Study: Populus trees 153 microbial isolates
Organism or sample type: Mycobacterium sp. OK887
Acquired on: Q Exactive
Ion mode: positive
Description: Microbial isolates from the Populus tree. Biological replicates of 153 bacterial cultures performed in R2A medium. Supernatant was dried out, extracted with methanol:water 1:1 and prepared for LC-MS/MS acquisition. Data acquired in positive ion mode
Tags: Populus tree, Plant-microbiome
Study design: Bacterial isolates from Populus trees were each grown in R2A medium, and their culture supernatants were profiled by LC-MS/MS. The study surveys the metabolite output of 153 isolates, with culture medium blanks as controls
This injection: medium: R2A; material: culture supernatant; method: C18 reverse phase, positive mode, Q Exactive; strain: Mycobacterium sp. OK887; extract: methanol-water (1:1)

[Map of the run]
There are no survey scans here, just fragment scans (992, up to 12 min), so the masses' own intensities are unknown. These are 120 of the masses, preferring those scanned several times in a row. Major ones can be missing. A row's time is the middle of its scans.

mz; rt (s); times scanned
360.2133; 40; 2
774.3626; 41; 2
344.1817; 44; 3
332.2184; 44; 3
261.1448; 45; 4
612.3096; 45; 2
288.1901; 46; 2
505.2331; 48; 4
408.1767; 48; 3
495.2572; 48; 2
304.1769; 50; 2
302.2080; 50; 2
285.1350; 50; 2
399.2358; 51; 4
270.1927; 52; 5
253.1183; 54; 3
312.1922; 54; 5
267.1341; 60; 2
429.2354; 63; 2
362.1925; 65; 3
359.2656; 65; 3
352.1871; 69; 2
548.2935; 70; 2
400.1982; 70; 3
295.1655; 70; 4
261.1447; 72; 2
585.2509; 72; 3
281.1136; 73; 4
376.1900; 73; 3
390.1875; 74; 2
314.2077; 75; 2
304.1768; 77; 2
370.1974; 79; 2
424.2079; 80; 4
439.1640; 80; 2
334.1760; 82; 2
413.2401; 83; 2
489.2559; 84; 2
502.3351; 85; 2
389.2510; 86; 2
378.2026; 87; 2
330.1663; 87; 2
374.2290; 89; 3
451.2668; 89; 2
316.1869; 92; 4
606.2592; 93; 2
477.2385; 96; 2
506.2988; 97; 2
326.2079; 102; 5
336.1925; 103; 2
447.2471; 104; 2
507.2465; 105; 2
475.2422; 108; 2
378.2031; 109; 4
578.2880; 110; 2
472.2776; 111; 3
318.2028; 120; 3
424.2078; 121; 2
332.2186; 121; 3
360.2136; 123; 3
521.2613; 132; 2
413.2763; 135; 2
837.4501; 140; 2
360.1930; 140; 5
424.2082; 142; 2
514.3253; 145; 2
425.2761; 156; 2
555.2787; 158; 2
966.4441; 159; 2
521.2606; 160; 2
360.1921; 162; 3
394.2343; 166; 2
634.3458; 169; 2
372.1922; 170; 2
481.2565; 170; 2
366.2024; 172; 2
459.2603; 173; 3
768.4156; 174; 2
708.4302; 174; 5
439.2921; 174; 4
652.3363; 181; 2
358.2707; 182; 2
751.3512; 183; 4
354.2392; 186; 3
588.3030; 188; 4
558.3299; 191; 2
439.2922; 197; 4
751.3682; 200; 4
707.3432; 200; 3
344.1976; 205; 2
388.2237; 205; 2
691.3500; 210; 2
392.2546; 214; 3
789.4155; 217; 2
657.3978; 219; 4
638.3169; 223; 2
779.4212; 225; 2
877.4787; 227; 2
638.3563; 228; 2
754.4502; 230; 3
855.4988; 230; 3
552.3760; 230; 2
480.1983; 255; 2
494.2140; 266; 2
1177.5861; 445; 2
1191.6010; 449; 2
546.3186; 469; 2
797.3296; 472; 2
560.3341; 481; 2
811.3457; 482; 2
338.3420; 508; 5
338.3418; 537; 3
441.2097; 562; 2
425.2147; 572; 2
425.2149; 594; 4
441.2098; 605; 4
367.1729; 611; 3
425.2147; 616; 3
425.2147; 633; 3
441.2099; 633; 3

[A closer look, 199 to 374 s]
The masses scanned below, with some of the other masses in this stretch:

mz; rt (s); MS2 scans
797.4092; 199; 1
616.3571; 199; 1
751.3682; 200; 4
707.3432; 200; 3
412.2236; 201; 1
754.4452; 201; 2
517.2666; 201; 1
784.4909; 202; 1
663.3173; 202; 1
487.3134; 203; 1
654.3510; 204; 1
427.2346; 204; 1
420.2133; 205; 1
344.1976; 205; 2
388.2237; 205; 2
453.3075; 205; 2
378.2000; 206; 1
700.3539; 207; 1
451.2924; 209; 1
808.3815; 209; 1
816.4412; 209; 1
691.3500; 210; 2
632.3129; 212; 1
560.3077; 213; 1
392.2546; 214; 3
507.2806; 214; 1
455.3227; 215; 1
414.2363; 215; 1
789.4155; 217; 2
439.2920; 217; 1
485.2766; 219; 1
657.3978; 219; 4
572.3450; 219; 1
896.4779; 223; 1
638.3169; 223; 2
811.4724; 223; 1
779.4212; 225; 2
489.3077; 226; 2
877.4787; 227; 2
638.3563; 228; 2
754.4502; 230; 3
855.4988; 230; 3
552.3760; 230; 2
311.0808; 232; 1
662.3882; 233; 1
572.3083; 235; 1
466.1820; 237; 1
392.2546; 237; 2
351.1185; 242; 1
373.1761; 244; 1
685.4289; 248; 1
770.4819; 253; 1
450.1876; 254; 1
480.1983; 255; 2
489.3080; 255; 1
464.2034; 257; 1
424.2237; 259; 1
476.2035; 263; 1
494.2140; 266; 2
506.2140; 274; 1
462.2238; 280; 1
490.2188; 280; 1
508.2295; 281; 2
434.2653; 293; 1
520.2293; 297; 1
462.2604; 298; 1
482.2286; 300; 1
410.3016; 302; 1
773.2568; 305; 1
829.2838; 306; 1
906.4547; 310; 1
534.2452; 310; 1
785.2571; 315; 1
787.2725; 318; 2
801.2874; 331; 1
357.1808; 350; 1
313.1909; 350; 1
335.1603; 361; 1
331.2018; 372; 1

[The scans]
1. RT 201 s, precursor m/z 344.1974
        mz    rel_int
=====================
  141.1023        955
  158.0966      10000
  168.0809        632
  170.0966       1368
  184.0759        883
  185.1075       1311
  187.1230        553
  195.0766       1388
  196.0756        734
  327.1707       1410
C19H26N3O3+; most likely C19H25N3O3 as [M+H]+. No structure assigned. Confidence 0.99. Likely class: Carboxylic acids and derivatives.
Annotated peaks:
  141.1023 C7H13N2O+
  158.0966 C11H12N+
  168.0809 C12H10N+
  170.0966 C12H12N+
  184.0759 C12H10NO+
  185.1075 C12H13N2+
  187.1230 C12H15N2+
  195.0766 C9H11N2O3+
  196.0756 C13H10NO+
  327.1707 C19H23N2O3+ (loss of NH3)
Possible structures for C19H25N3O3 [M+H]+ (probability):
  CCC(C)C(NC(=O)C1Cc2c([nH]c3ccccc23)C(C)N1)C(=O)O (in silico) (11%)
  CC(C)CC(NC(=O)C1Cc2c([nH]c3ccccc23)C(C)N1)C(=O)O (in silico) (3%)
  other (86%)

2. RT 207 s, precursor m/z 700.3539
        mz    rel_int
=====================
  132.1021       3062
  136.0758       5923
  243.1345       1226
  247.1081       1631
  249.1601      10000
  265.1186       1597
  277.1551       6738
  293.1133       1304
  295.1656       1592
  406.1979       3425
Small ions: 136.0758 C8H10NO+, 132.1021 C6H14NO2+. No formula scored well. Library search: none.

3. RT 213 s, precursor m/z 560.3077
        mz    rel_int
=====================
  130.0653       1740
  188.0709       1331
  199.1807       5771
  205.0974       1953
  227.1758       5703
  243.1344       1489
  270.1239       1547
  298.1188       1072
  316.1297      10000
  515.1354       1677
C28H42N5O7+; most likely C28H41N5O7 as [M+H]+. No structure assigned. Confidence 1.00. Likely class: Polypeptides.
Annotated peaks:
  130.0653 C9H8N+
  188.0709 C11H10NO2+
  199.1807 C11H23N2O+
  205.0974 C11H13N2O2+
  227.1758 C12H23N2O2+
  243.1344 C11H19N2O4+
  270.1239 C15H16N3O2+
  298.1188 C16H16N3O3+
  316.1297 C16H18N3O4+

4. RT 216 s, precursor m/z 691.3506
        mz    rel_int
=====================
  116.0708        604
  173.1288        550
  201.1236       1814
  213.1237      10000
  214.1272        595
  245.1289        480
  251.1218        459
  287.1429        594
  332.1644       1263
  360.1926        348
Ion formula probably C33H51N6O8S+. Confidence 0.89. Likely class: Polypeptides.
Annotated peaks:
  116.0708 C5H10NO2+
  173.1288 C8H17N2O2+
  201.1236 C9H17N2O3+
  213.1237 C10H17N2O3+
  245.1289 C14H17N2O2+
  251.1218 C13H19N2OS+

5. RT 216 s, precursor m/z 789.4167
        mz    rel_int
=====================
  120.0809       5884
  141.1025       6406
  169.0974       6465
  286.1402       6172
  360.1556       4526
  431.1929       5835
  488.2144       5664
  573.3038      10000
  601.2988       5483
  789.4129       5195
Ion formula probably C37H57N8O11+. Confidence 0.65.
Annotated peaks:
  141.1025 C7H13N2O+
  169.0974 C8H13N2O2+
  286.1402 C12H20N3O5+
  360.1556 C18H22N3O5+
  601.2988 C29H41N6O8+
  789.4129 C37H57N8O11+ precursor

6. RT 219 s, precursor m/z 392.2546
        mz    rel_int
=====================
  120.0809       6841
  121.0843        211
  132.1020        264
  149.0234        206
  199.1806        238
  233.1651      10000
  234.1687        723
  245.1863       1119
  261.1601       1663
Tentatively Phe-Leu-Leu, CC(C)CC(NC(=O)C(CC(C)C)NC(=O)C(N)Cc1ccccc1)C(=O)O or a related isomer (C21H33N3O4, [M+H]+). Confidence 0.53. Likely class: Polypeptides.
Annotated peaks:
  233.1651 C14H21N2O+
  245.1863 C12H25N2O3+
  261.1601 C15H21N2O2+
Possible structures for C21H33N3O4 [M+H]+ (probability):
  Phe-Leu-Leu, CC(C)CC(NC(=O)C(CC(C)C)NC(=O)C(N)Cc1ccccc1)C(=O)O (34%)
  Phe-Leu-Ile, CCC(C)C(NC(=O)C(CC(C)C)NC(=O)C(N)Cc1ccccc1)C(=O)O (14%)
  Phe-Ile-Leu, CCC(C)C(NC(=O)C(N)Cc1ccccc1)C(=O)NC(CC(C)C)C(=O)O (8%)
  Phe-Ile-Ile, CCC(C)C(NC(=O)C(NC(=O)C(N)Cc1ccccc1)C(C)CC)C(=O)O (5%)
  other (39%)

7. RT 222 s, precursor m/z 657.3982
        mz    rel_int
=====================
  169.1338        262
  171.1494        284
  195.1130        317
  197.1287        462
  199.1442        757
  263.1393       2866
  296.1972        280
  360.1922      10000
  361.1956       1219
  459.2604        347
[M+H]+ of C34H52N6O7; probably CC(C)C(N)C(=O)NC(C(=O)NC(C(=O)N1CCCC1C(=O)N1CCCC1C(=O)NC(Cc1ccccc1)C(=O)O)C(C)C)C(C)C or a near isomer. Confidence 0.72. Likely class: Polypeptides.
Annotated peaks:
  197.1287 C10H17N2O2+
  199.1442 C10H19N2O2+
  263.1393 C14H19N2O3+
  360.1922 C19H26N3O4+

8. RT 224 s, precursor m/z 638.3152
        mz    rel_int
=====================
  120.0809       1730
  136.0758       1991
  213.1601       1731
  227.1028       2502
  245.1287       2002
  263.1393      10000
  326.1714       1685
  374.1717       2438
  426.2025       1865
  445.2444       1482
Small ions: 136.0758 C8H10NO+. No formula scored well. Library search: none.

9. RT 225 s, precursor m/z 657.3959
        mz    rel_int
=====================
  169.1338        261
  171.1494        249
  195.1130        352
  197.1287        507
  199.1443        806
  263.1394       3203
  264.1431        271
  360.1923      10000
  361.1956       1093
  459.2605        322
[M+H]+ of C34H52N6O7; probably CC(C)C(N)C(=O)NC(C(=O)NC(C(=O)N1CCCC1C(=O)N1CCCC1C(=O)NC(Cc1ccccc1)C(=O)O)C(C)C)C(C)C or a near isomer. Confidence 0.72. Likely class: Polypeptides.
Annotated peaks:
  197.1287 C10H17N2O2+
  199.1443 C10H19N2O2+
  263.1394 C14H19N2O3+
  360.1923 C19H26N3O4+

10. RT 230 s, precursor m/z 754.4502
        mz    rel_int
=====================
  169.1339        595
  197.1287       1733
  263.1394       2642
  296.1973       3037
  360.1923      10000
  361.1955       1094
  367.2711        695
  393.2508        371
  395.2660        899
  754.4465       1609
C39H60N7O8+; most likely C39H59N7O8 as [M+H]+. No structure assigned. Confidence 0.88. Likely class: Polypeptides.
Annotated peaks:
  169.1339 C9H17N2O+
  197.1287 C10H17N2O2+
  263.1394 C14H19N2O3+
  296.1973 C15H26N3O3+
  367.2711 C19H35N4O3+
  754.4465 C39H60N7O8+ precursor
Possible structures for C39H59N7O8 [M+H]+ (probability):
  CC(C)C(N)C(=O)N1CCCC1C(=O)NC(C(=O)NC(C(=O)N1CCCC1C(=O)N1CCCC1C(=O)NC(Cc1ccccc1)C(=O)O)C(C)C)C(C)C (in silico) (12%)
  other (88%)

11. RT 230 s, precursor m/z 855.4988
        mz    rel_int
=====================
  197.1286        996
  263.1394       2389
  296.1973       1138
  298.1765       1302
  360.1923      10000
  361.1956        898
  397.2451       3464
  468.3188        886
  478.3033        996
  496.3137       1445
Tentatively CC(C)C(NC(=O)C(NC(=O)C1CCCN1C(=O)C(N)C(C)O)C(C)C)C(=O)NC(C(=O)N1CCCC1C(=O)N1CCCC1C(=O)NC(Cc1ccccc1)C(=O)O)C(C)C or a related isomer (C43H66N8O10, [M+H]+). Confidence 0.63. Likely class: Polypeptides.
Annotated peaks:
  197.1286 C10H17N2O2+
  263.1394 C14H19N2O3+
  296.1973 C15H26N3O3+
  298.1765 C14H24N3O4+

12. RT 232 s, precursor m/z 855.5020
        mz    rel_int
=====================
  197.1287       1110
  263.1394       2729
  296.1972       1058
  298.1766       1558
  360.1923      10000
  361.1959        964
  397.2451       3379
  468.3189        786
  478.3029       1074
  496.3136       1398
Tentatively CC(C)C(NC(=O)C(NC(=O)C1CCCN1C(=O)C(N)C(C)O)C(C)C)C(=O)NC(C(=O)N1CCCC1C(=O)N1CCCC1C(=O)NC(Cc1ccccc1)C(=O)O)C(C)C or a related isomer (C43H66N8O10, [M+H]+). Confidence 0.63. Likely class: Polypeptides.
Annotated peaks:
  197.1287 C10H17N2O2+
  263.1394 C14H19N2O3+
  296.1972 C15H26N3O3+

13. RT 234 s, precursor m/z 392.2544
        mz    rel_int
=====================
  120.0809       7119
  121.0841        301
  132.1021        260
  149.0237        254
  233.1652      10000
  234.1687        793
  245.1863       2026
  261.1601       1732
Tentatively Phe-Leu-Leu, CC(C)CC(NC(=O)C(CC(C)C)NC(=O)C(N)Cc1ccccc1)C(=O)O or a related isomer (C21H33N3O4, [M+H]+). Confidence 0.53. Likely class: Polypeptides.
Annotated peaks:
  233.1652 C14H21N2O+
  245.1863 C12H25N2O3+
  261.1601 C15H21N2O2+
Possible structures for C21H33N3O4 [M+H]+ (probability):
  Phe-Leu-Leu, CC(C)CC(NC(=O)C(CC(C)C)NC(=O)C(N)Cc1ccccc1)C(=O)O (34%)
  Phe-Leu-Ile, CCC(C)C(NC(=O)C(CC(C)C)NC(=O)C(N)Cc1ccccc1)C(=O)O (14%)
  Phe-Ile-Leu, CCC(C)C(NC(=O)C(N)Cc1ccccc1)C(=O)NC(CC(C)C)C(=O)O (8%)
  Phe-Ile-Ile, CCC(C)C(NC(=O)C(NC(=O)C(N)Cc1ccccc1)C(C)CC)C(=O)O (5%)
  other (39%)

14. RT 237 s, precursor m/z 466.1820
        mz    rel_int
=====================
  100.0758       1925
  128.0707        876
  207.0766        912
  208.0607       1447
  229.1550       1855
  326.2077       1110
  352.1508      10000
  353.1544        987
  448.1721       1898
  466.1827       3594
Ion formula probably C21H28N3O9+. Confidence 0.59.
Annotated peaks:
  100.0758 C5H10NO+
  128.0707 C6H10NO2+
  207.0766 C10H11N2O3+
  208.0607 C10H10NO4+
  229.1550 C11H21N2O3+
  352.1508 C16H22N3O6+
  448.1721 C21H26N3O8+ (loss of H2O)
  466.1827 C21H28N3O9+ precursor

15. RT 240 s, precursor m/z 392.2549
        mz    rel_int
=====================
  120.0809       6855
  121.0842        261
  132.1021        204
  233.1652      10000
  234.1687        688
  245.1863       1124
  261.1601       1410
Tentatively Phe-Leu-Leu, CC(C)CC(NC(=O)C(CC(C)C)NC(=O)C(N)Cc1ccccc1)C(=O)O or a related isomer (C21H33N3O4, [M+H]+). Confidence 0.53. Likely class: Polypeptides.
Annotated peaks:
  233.1652 C14H21N2O+
  245.1863 C12H25N2O3+
  261.1601 C15H21N2O2+
Possible structures for C21H33N3O4 [M+H]+ (probability):
  Phe-Leu-Leu, CC(C)CC(NC(=O)C(CC(C)C)NC(=O)C(N)Cc1ccccc1)C(=O)O (34%)
  Phe-Leu-Ile, CCC(C)C(NC(=O)C(CC(C)C)NC(=O)C(N)Cc1ccccc1)C(=O)O (14%)
  Phe-Ile-Leu, CCC(C)C(NC(=O)C(N)Cc1ccccc1)C(=O)NC(CC(C)C)C(=O)O (8%)
  Phe-Ile-Ile, CCC(C)C(NC(=O)C(NC(=O)C(N)Cc1ccccc1)C(C)CC)C(=O)O (5%)
  other (39%)

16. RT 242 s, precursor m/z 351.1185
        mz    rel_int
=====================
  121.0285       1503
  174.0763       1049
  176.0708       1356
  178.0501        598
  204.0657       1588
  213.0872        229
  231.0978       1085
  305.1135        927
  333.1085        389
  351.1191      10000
C16H19N2O7+; most likely C16H18N2O7 as [M+H]+. No structure assigned. Confidence 0.82.
Annotated peaks:
  121.0285 C7H5O2+
  174.0763 C7H12NO4+
  176.0708 C10H10NO2+
  178.0501 C9H8NO3+
  204.0657 C11H10NO3+
  213.0872 C9H13N2O4+
  231.0978 C9H15N2O5+
  305.1135 C15H17N2O5+ (loss of CH2O2)
  333.1085 C16H17N2O6+ (loss of H2O)
  351.1191 C16H19N2O7+ precursor
Possible structures for C16H18N2O7 [M+H]+ (probability):
  CC1OC(c2ccccc2O)=NC1C(=O)NC(CCC(=O)O)C(=O)O (in silico) (16%)
  other (84%)

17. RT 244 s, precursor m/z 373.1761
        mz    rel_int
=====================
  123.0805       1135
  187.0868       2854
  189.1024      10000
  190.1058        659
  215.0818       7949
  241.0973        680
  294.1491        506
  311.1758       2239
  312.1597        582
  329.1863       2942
C20H25N2O5+; most likely C20H24N2O5 as [M+H]+. No structure assigned. Confidence 0.86.
Annotated peaks:
  123.0805 C8H11O+
  187.0868 C11H11N2O+
  189.1024 C11H13N2O+
  215.0818 C12H11N2O2+
  241.0973 C14H13N2O2+
  294.1491 C19H20NO2+ (loss of CH5NO3)
  311.1758 C19H23N2O2+ (loss of CH2O3)
  312.1597 C19H22NO3+ (loss of CH3NO2)
  329.1863 C19H25N2O3+ (loss of CO2)

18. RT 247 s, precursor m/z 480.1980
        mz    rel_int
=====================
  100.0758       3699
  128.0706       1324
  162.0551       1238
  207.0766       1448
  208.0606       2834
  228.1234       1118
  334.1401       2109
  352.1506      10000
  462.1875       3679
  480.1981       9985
C22H30N3O9+; most likely C22H29N3O9 as [M+H]+. No structure assigned. Confidence 0.94. Likely class: Carboxylic acids and derivatives.
Annotated peaks:
  100.0758 C5H10NO+
  128.0706 C6H10NO2+
  162.0551 C9H8NO2+
  207.0766 C10H11N2O3+
  208.0606 C10H10NO4+
  228.1234 C11H18NO4+
  334.1401 C16H20N3O5+
  352.1506 C16H22N3O6+
  462.1875 C22H28N3O8+ (loss of H2O)
  480.1981 C22H30N3O9+ precursor

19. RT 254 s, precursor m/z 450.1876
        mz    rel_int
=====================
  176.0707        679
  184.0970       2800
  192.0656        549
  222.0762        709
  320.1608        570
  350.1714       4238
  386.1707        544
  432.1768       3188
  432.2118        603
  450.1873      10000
Formula C21H27N3O8 ([M+H]+), rings plus double bonds: 10. No structure assigned.
Annotated peaks:
  176.0707 C10H10NO2+
  184.0970 C9H14NO3+
  192.0656 C10H10NO3+
  222.0762 C11H12NO4+
  320.1608 C16H22N3O4+
  350.1714 C17H24N3O5+
  386.1707 C20H24N3O5+ (loss of CH2O2 + H2O)
  432.1768 C21H26N3O7+ (loss of H2O)
  450.1873 C21H28N3O8+ precursor

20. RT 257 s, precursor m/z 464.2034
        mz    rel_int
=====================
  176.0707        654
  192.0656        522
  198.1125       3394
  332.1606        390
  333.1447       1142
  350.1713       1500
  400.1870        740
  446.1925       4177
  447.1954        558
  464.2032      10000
Formula only (level 4): C22H29N3O8, [M+H]+.
Annotated peaks:
  176.0707 C10H10NO2+
  192.0656 C10H10NO3+
  198.1125 C10H16NO3+
  332.1606 C17H22N3O4+
  333.1447 C17H21N2O5+
  350.1713 C17H24N3O5+
  400.1870 C21H26N3O5+ (loss of CH2O2 + H2O)
  446.1925 C22H28N3O7+ (loss of H2O)
  464.2032 C22H30N3O8+ precursor

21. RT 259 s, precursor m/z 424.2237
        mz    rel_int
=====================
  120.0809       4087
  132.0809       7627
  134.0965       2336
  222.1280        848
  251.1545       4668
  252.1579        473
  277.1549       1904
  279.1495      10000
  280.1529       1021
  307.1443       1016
C24H30N3O4+; most likely C24H29N3O4 as [M+H]+. No structure assigned. Confidence 0.85. Likely class: Carboxylic acids and derivatives.
Annotated peaks:
  132.0809 C9H10N+
  134.0965 C9H12N+
  222.1280 C16H16N+
  251.1545 C17H19N2+
  277.1549 C15H21N2O3+
  279.1495 C18H19N2O+
  307.1443 C19H19N2O2+

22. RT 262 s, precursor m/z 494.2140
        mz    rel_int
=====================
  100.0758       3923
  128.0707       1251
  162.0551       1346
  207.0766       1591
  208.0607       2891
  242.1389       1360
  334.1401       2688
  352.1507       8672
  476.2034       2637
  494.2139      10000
C23H32N3O9+; most likely C23H31N3O9 as [M+H]+. No structure assigned. Confidence 0.96. Likely class: Carboxylic acids and derivatives.
Annotated peaks:
  100.0758 C5H10NO+
  128.0707 C6H10NO2+
  162.0551 C9H8NO2+
  207.0766 C10H11N2O3+
  208.0607 C10H10NO4+
  242.1389 C12H20NO4+
  334.1401 C16H20N3O5+
  352.1507 C16H22N3O6+
  476.2034 C23H30N3O8+ (loss of H2O)
  494.2139 C23H32N3O9+ precursor

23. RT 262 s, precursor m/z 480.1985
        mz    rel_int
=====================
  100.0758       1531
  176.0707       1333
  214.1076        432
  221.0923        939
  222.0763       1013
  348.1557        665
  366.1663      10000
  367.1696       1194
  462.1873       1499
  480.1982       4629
Precursor loses H2O to 462.1873. Tentative formulas, best first: C23H34N3O4S2+ 0.59; C22H30N3O9+ 0.37. Top candidate: [M+H]+ of C23H33N3O4S2. Under C23H34N3O4S2+: peaks explained: 462.1873 C23H32N3O3S2+, 366.1663 C18H28N3OS2+, 348.1557 C18H26N3S2+, 222.0763 C11H12NO4+, 221.0923 C11H13N2O3+, 214.1076 C10H16NO4+, 176.0707 C10H10NO2+, 100.0758 C5H10NO+. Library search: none.

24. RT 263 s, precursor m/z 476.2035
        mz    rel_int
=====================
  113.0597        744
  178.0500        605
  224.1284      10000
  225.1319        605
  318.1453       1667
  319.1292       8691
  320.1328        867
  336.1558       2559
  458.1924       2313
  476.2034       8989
C23H30N3O8+; most likely C23H29N3O8 as [M+H]+. No structure assigned. A better scan would help confirm this. Confidence 0.78.
Annotated peaks:
  113.0597 C6H9O2+
  178.0500 C9H8NO3+
  224.1284 C12H18NO3+
  318.1453 C16H20N3O4+
  319.1292 C16H19N2O5+
  336.1558 C16H22N3O5+
  458.1924 C23H28N3O7+ (loss of H2O)
  476.2034 C23H30N3O8+ precursor
Possible structures for C23H29N3O8 [M+H]+ (probability):
  CC1OC(c2ccccc2O)=NC1C(=O)NC(CCCCNC(=O)C=CCCC(=O)O)C(=O)O (in silico) (12%)
  other (88%)

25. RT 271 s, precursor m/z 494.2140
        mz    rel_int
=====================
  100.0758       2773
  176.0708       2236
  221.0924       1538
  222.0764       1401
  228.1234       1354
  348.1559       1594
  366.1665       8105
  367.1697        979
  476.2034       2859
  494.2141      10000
C23H32N3O9+; most likely C23H31N3O9 as [M+H]+. No structure assigned. A better scan would help confirm this. Confidence 0.83.
Annotated peaks:
  100.0758 C5H10NO+
  176.0708 C10H10NO2+
  221.0924 C11H13N2O3+
  222.0764 C11H12NO4+
  228.1234 C11H18NO4+
  348.1559 C17H22N3O5+
  366.1665 C17H24N3O6+
  476.2034 C23H30N3O8+ (loss of H2O)
  494.2141 C23H32N3O9+ precursor

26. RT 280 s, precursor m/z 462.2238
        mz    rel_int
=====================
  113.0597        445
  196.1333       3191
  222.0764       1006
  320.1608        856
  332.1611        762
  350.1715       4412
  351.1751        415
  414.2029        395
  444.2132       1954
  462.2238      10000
C23H32N3O7+; most likely C23H31N3O7 as [M+H]+. No structure assigned. Confidence 0.93.
Annotated peaks:
  113.0597 C6H9O2+
  196.1333 C11H18NO2+
  222.0764 C11H12NO4+
  320.1608 C16H22N3O4+
  332.1611 C17H22N3O4+
  350.1715 C17H24N3O5+
  414.2029 C22H28N3O5+ (loss of CH4O2)
  444.2132 C23H30N3O6+ (loss of H2O)
  462.2238 C23H32N3O7+ precursor

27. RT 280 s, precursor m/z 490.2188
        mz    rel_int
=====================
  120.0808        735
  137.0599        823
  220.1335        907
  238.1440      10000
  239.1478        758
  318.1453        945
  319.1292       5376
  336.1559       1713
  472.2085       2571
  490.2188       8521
The ion is C24H32N3O8+. Confidence 0.90.
Annotated peaks:
  137.0599 C8H9O2+
  220.1335 C13H18NO2+
  238.1440 C13H20NO3+
  318.1453 C16H20N3O4+
  319.1292 C16H19N2O5+
  336.1559 C16H22N3O5+
  472.2085 C24H30N3O7+ (loss of H2O)
  490.2188 C24H32N3O8+ precursor

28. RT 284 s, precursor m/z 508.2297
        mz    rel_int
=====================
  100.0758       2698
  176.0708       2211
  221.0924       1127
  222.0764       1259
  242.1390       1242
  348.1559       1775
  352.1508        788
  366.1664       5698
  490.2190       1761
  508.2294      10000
Ion formula probably C24H34N3O9+. Confidence 0.56.
Annotated peaks:
  100.0758 C5H10NO+
  176.0708 C10H10NO2+
  221.0924 C11H13N2O3+
  222.0764 C11H12NO4+
  242.1390 C12H20NO4+
  348.1559 C17H22N3O5+
  352.1508 C16H22N3O6+
  366.1664 C17H24N3O6+
  490.2190 C24H32N3O8+ (loss of H2O)
  508.2294 C24H34N3O9+ precursor

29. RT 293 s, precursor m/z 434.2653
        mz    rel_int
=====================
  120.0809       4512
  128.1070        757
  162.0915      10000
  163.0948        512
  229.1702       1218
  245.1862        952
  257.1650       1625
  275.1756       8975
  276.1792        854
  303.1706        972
C23H36N3O5+; most likely C23H35N3O5 as [M+H]+. No structure assigned. Confidence 0.99.
Annotated peaks:
  128.1070 C7H14NO+
  162.0915 C10H12NO+
  229.1702 C15H21N2+
  245.1862 C12H25N2O3+
  257.1650 C16H21N2O+
  275.1756 C16H23N2O2+
  303.1706 C17H23N2O3+

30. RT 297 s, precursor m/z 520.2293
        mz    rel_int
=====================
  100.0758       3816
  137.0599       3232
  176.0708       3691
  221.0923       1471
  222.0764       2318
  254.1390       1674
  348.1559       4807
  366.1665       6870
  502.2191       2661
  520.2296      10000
C25H34N3O9+; most likely C25H33N3O9 as [M+H]+. No structure assigned. Confidence 0.99. Likely class: Carboxylic acids and derivatives.
Annotated peaks:
  100.0758 C5H10NO+
  137.0599 C8H9O2+
  176.0708 C10H10NO2+
  221.0923 C11H13N2O3+
  222.0764 C11H12NO4+
  254.1390 C13H20NO4+
  348.1559 C17H22N3O5+
  366.1665 C17H24N3O6+
  502.2191 C25H32N3O8+ (loss of H2O)
  520.2296 C25H34N3O9+ precursor
Possible structures for C25H33N3O9 [M+H]+ (probability):
  CC1OC(c2ccccc2O)=NC1C(=O)NC(CCCCN(O)C(=O)C=CCCCCC(=O)O)C(=O)O (in silico) (10%)
  other (90%)

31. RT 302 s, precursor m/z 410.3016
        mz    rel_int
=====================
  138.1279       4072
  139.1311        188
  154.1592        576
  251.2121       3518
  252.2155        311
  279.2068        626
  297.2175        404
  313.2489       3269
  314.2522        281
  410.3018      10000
C22H40N3O4+; most likely C22H39N3O4 as [M+H]+. No structure assigned. Confidence 0.90. Likely class: Carboxylic acids and derivatives.
Annotated peaks:
  138.1279 C9H16N+
  154.1592 C10H20N+
  251.2121 C15H27N2O+
  279.2068 C16H27N2O2+
  297.2175 C16H29N2O3+
  313.2489 C17H33N2O3+ (loss of C5H7NO)
  410.3018 C22H40N3O4+ precursor

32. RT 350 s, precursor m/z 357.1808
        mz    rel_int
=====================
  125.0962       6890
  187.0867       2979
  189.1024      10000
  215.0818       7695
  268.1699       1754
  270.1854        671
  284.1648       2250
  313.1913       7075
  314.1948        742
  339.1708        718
C20H25N2O4+; most likely C20H24N2O4 as [M+H]+. No structure assigned. Confidence 0.92.
Annotated peaks:
  125.0962 C8H13O+
  187.0867 C11H11N2O+
  189.1024 C11H13N2O+
  215.0818 C12H11N2O2+
  268.1699 C18H22NO+ (loss of C2H3NO3)
  270.1854 C18H24NO+ (loss of C2HNO3)
  284.1648 C18H22NO2+ (loss of C2H3NO2)
  313.1913 C19H25N2O2+ (loss of CO2)
  339.1708 C20H23N2O3+ (loss of H2O)

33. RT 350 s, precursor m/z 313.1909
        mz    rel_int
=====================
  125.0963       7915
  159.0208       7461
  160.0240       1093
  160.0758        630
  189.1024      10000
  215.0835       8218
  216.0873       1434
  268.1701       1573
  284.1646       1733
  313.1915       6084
Ion formula probably C19H25N2O2+. Confidence 0.81.
Annotated peaks:
  125.0963 C8H13O+
  160.0758 C10H10NO+
  189.1024 C11H13N2O+
  268.1701 C18H22NO+ (loss of CH3NO)
  284.1646 C18H22NO2+ (loss of CH3N)
  313.1915 C19H25N2O2+ precursor

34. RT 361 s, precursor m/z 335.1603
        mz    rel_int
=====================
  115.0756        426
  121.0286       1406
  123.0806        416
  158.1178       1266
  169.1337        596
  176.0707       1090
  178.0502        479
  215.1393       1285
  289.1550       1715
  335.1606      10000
C17H23N2O5+; most likely C17H22N2O5 as [M+H]+. No structure assigned. Confidence 0.80.
Annotated peaks:
  115.0756 C6H11O2+
  121.0286 C7H5O2+
  123.0806 C8H11O+
  158.1178 C8H16NO2+
  169.1337 C9H17N2O+
  176.0707 C10H10NO2+
  178.0502 C9H8NO3+
  215.1393 C10H19N2O3+
  289.1550 C16H21N2O3+ (loss of CH2O2)
  335.1606 C17H23N2O5+ precursor
Possible structures for C17H22N2O5 [M+H]+ (probability):
  CCC(C)C(NC(=O)C1N=C(c2ccccc2O)OC1C)C(=O)O (in silico) (12%)
  CC(C)CC(NC(=O)C1N=C(c2ccccc2O)OC1C)C(=O)O (in silico) (6%)
  other (82%)

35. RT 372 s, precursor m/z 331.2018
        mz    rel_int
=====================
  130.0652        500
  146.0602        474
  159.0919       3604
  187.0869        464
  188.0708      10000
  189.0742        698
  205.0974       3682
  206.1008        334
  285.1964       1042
[M+H]+ of Trp-C8:0 (C19H26N2O3); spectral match. CCCCCCCC(=O)NC(Cc1c[nH]c2ccccc12)C(=O)O.
Annotated peaks:
  130.0652 C9H8N+ indolylmethyl (quinolinium)
  146.0602 C9H8NO+
  159.0919 C10H11N2+ tryptophan immonium
  187.0869 C11H11N2O+
  188.0708 C11H10NO2+
  205.0974 C11H13N2O2+
  285.1964 C18H25N2O+ (loss of CH2O2)

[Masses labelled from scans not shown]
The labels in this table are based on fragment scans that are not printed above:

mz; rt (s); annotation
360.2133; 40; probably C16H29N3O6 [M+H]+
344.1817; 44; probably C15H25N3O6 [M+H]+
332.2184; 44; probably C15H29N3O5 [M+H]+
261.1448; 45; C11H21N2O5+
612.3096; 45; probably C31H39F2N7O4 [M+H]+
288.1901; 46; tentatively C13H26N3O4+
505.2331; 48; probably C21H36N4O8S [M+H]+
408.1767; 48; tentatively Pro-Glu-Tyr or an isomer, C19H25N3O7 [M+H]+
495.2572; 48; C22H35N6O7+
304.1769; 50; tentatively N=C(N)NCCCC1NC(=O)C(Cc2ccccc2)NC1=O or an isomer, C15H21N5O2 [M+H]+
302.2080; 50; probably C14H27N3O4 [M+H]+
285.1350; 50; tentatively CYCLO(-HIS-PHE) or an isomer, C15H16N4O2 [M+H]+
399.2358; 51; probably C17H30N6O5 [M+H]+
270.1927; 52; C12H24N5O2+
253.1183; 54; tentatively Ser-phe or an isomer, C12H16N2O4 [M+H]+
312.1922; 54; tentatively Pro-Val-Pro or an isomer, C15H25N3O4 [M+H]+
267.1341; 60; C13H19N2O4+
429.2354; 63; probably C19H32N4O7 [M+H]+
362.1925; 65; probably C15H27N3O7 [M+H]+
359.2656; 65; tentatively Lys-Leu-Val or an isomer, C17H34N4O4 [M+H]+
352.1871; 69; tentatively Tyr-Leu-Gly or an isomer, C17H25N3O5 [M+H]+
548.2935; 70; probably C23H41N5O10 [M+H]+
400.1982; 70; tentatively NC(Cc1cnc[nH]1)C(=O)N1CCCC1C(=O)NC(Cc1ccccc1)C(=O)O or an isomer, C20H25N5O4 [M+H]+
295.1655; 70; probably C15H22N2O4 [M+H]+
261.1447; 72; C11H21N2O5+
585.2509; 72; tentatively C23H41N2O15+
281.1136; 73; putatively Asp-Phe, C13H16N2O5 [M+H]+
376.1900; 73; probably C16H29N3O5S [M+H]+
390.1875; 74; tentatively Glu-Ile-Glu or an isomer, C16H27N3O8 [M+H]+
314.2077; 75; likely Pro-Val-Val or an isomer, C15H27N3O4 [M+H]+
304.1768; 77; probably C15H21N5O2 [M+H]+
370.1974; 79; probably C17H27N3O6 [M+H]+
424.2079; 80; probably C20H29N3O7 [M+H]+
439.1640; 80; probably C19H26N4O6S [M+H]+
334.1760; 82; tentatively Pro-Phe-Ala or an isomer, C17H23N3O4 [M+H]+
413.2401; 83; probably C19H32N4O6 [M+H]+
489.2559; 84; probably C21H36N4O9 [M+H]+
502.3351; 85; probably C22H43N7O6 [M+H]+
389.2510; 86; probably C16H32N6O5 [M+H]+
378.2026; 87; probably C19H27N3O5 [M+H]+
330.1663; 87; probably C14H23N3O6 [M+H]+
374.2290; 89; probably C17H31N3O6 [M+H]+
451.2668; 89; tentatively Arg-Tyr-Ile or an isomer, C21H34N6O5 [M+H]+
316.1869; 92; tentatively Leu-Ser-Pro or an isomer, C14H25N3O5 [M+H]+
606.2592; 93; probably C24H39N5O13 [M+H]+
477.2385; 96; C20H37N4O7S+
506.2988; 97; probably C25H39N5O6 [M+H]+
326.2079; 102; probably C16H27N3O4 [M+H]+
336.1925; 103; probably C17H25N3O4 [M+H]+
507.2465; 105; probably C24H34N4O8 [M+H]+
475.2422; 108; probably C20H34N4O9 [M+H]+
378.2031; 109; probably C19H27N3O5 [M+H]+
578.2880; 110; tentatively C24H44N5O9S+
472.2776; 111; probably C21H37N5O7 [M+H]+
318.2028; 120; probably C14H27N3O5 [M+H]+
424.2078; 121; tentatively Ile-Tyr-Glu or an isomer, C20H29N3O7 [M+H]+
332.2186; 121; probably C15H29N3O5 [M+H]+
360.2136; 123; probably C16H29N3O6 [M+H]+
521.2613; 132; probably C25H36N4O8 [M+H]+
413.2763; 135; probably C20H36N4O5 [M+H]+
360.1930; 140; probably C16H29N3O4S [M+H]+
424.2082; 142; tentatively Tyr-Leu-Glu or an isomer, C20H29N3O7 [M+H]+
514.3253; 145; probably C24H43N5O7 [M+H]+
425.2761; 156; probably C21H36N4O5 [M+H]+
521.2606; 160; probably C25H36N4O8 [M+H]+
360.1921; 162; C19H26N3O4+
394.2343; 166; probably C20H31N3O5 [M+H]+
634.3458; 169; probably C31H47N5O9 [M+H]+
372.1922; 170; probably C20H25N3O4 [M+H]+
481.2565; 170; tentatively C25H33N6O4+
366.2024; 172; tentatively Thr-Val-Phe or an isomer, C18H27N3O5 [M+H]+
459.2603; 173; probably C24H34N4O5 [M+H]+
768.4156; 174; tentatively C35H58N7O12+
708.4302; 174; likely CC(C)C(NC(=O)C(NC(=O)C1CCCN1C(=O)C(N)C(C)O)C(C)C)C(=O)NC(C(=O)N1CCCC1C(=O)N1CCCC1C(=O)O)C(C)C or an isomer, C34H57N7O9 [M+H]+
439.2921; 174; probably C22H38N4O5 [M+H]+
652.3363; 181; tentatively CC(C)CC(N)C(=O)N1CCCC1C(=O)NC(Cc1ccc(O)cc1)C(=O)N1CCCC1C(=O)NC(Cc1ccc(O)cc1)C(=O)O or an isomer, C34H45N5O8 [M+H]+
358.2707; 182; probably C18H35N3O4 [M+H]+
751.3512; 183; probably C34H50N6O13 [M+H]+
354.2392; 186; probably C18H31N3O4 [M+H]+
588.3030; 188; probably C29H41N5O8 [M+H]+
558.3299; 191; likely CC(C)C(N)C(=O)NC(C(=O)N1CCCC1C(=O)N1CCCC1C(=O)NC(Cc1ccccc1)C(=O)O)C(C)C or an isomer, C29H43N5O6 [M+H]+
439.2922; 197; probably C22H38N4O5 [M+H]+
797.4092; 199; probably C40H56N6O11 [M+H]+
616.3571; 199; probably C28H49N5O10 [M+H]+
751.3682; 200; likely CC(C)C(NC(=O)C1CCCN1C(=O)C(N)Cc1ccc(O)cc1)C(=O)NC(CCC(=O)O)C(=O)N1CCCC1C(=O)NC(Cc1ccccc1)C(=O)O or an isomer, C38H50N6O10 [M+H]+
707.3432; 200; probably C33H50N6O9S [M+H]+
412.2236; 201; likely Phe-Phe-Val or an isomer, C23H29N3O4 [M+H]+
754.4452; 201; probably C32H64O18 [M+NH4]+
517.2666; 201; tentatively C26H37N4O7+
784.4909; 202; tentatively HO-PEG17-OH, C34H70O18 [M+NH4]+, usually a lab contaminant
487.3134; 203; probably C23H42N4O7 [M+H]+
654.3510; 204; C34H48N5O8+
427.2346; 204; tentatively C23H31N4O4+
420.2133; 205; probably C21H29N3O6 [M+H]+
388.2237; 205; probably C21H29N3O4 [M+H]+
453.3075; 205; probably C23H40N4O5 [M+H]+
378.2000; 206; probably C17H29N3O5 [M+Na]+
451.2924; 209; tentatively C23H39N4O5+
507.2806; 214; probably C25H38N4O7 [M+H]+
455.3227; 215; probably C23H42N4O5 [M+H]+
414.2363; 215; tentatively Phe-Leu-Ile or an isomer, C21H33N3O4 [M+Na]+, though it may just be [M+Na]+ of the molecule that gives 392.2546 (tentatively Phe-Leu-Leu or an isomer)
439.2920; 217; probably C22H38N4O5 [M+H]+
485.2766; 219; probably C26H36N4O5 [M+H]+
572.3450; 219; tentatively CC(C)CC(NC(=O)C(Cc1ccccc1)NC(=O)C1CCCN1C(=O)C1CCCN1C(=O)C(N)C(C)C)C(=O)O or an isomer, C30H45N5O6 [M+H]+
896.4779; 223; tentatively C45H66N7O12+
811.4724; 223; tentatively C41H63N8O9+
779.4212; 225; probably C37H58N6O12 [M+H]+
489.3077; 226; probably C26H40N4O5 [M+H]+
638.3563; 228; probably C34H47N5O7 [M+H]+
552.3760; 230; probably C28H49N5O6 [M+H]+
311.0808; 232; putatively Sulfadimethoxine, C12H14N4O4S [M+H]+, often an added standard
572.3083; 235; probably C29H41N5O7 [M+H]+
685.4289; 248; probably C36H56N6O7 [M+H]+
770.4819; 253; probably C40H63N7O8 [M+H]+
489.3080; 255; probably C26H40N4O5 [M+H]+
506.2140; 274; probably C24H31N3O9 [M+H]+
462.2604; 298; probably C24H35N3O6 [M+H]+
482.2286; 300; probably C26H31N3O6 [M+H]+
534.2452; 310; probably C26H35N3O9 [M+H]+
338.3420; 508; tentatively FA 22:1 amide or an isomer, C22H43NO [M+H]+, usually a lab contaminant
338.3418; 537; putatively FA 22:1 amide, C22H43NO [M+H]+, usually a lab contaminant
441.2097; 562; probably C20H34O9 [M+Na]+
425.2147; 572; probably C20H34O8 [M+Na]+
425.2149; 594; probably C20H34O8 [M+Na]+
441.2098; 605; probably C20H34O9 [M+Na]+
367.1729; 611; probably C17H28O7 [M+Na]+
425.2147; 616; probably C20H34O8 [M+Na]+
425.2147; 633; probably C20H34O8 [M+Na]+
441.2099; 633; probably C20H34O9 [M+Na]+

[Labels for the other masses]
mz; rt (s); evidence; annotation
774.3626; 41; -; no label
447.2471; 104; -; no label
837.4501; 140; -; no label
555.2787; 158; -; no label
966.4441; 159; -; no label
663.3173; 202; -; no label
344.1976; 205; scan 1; probably C19H25N3O3 [M+H]+
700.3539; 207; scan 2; no label
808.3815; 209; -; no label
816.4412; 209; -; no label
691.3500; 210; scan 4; tentatively C33H51N6O8S+
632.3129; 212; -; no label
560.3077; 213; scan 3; probably C28H41N5O7 [M+H]+
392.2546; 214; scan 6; tentatively Phe-Leu-Leu or an isomer, C21H33N3O4 [M+H]+
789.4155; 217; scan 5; tentatively C37H57N8O11+
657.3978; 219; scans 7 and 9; likely CC(C)C(N)C(=O)NC(C(=O)NC(C(=O)N1CCCC1C(=O)N1CCCC1C(=O)NC(Cc1ccccc1)C(=O)O)C(C)C)C(C)C or an isomer, C34H52N6O7 [M+H]+
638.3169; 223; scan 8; no label
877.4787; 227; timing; probably [M+Na]+ of the molecule that gives 855.4988 (C43H66N8O10)
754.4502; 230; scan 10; probably C39H59N7O8 [M+H]+
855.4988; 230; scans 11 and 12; tentatively CC(C)C(NC(=O)C(NC(=O)C1CCCN1C(=O)C(N)C(C)O)C(C)C)C(=O)NC(C(=O)N1CCCC1C(=O)N1CCCC1C(=O)NC(Cc1ccccc1)C(=O)O)C(C)C or an isomer, C43H66N8O10 [M+H]+
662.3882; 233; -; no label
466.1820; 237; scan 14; tentatively C21H28N3O9+
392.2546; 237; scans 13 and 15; tentatively Phe-Leu-Leu or an isomer, C21H33N3O4 [M+H]+
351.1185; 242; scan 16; probably C16H18N2O7 [M+H]+
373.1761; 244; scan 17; probably C20H24N2O5 [M+H]+
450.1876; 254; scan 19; probably C21H27N3O8 [M+H]+
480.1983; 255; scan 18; probably C22H29N3O9 [M+H]+
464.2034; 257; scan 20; probably C22H29N3O8 [M+H]+
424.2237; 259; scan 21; probably C24H29N3O4 [M+H]+
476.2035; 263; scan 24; probably C23H29N3O8 [M+H]+
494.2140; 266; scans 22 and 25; probably C23H31N3O9 [M+H]+
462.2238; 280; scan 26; probably C23H31N3O7 [M+H]+
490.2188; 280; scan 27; C24H32N3O8+
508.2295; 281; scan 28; tentatively C24H34N3O9+
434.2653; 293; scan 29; probably C23H35N3O5 [M+H]+
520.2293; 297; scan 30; probably C25H33N3O9 [M+H]+
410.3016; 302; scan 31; probably C22H39N3O4 [M+H]+
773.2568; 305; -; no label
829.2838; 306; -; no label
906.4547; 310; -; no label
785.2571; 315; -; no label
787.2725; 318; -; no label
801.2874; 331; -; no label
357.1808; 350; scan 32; probably C20H24N2O4 [M+H]+
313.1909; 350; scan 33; tentatively C19H25N2O2+
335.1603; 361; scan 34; probably C17H22N2O5 [M+H]+
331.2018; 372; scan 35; putatively Trp-C8:0, C19H26N2O3 [M+H]+
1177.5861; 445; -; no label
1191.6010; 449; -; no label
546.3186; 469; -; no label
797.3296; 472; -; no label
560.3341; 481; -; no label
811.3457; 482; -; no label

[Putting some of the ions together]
- At 230 s, 2 masses probably come from one molecule, tentatively CC(C)C(NC(=O)C(NC(=O)C1CCCN1C(=O)C(N)C(C)O)C(C)C)C(=O)NC(C(=O)N1CCCC1C(=O)N1CCCC1C(=O)NC(Cc1ccccc1)C(=O)O)C(C)C or an isomer (C43H66N8O10): 855.4988 [M+H]+ and 877.4787 [M+Na]+.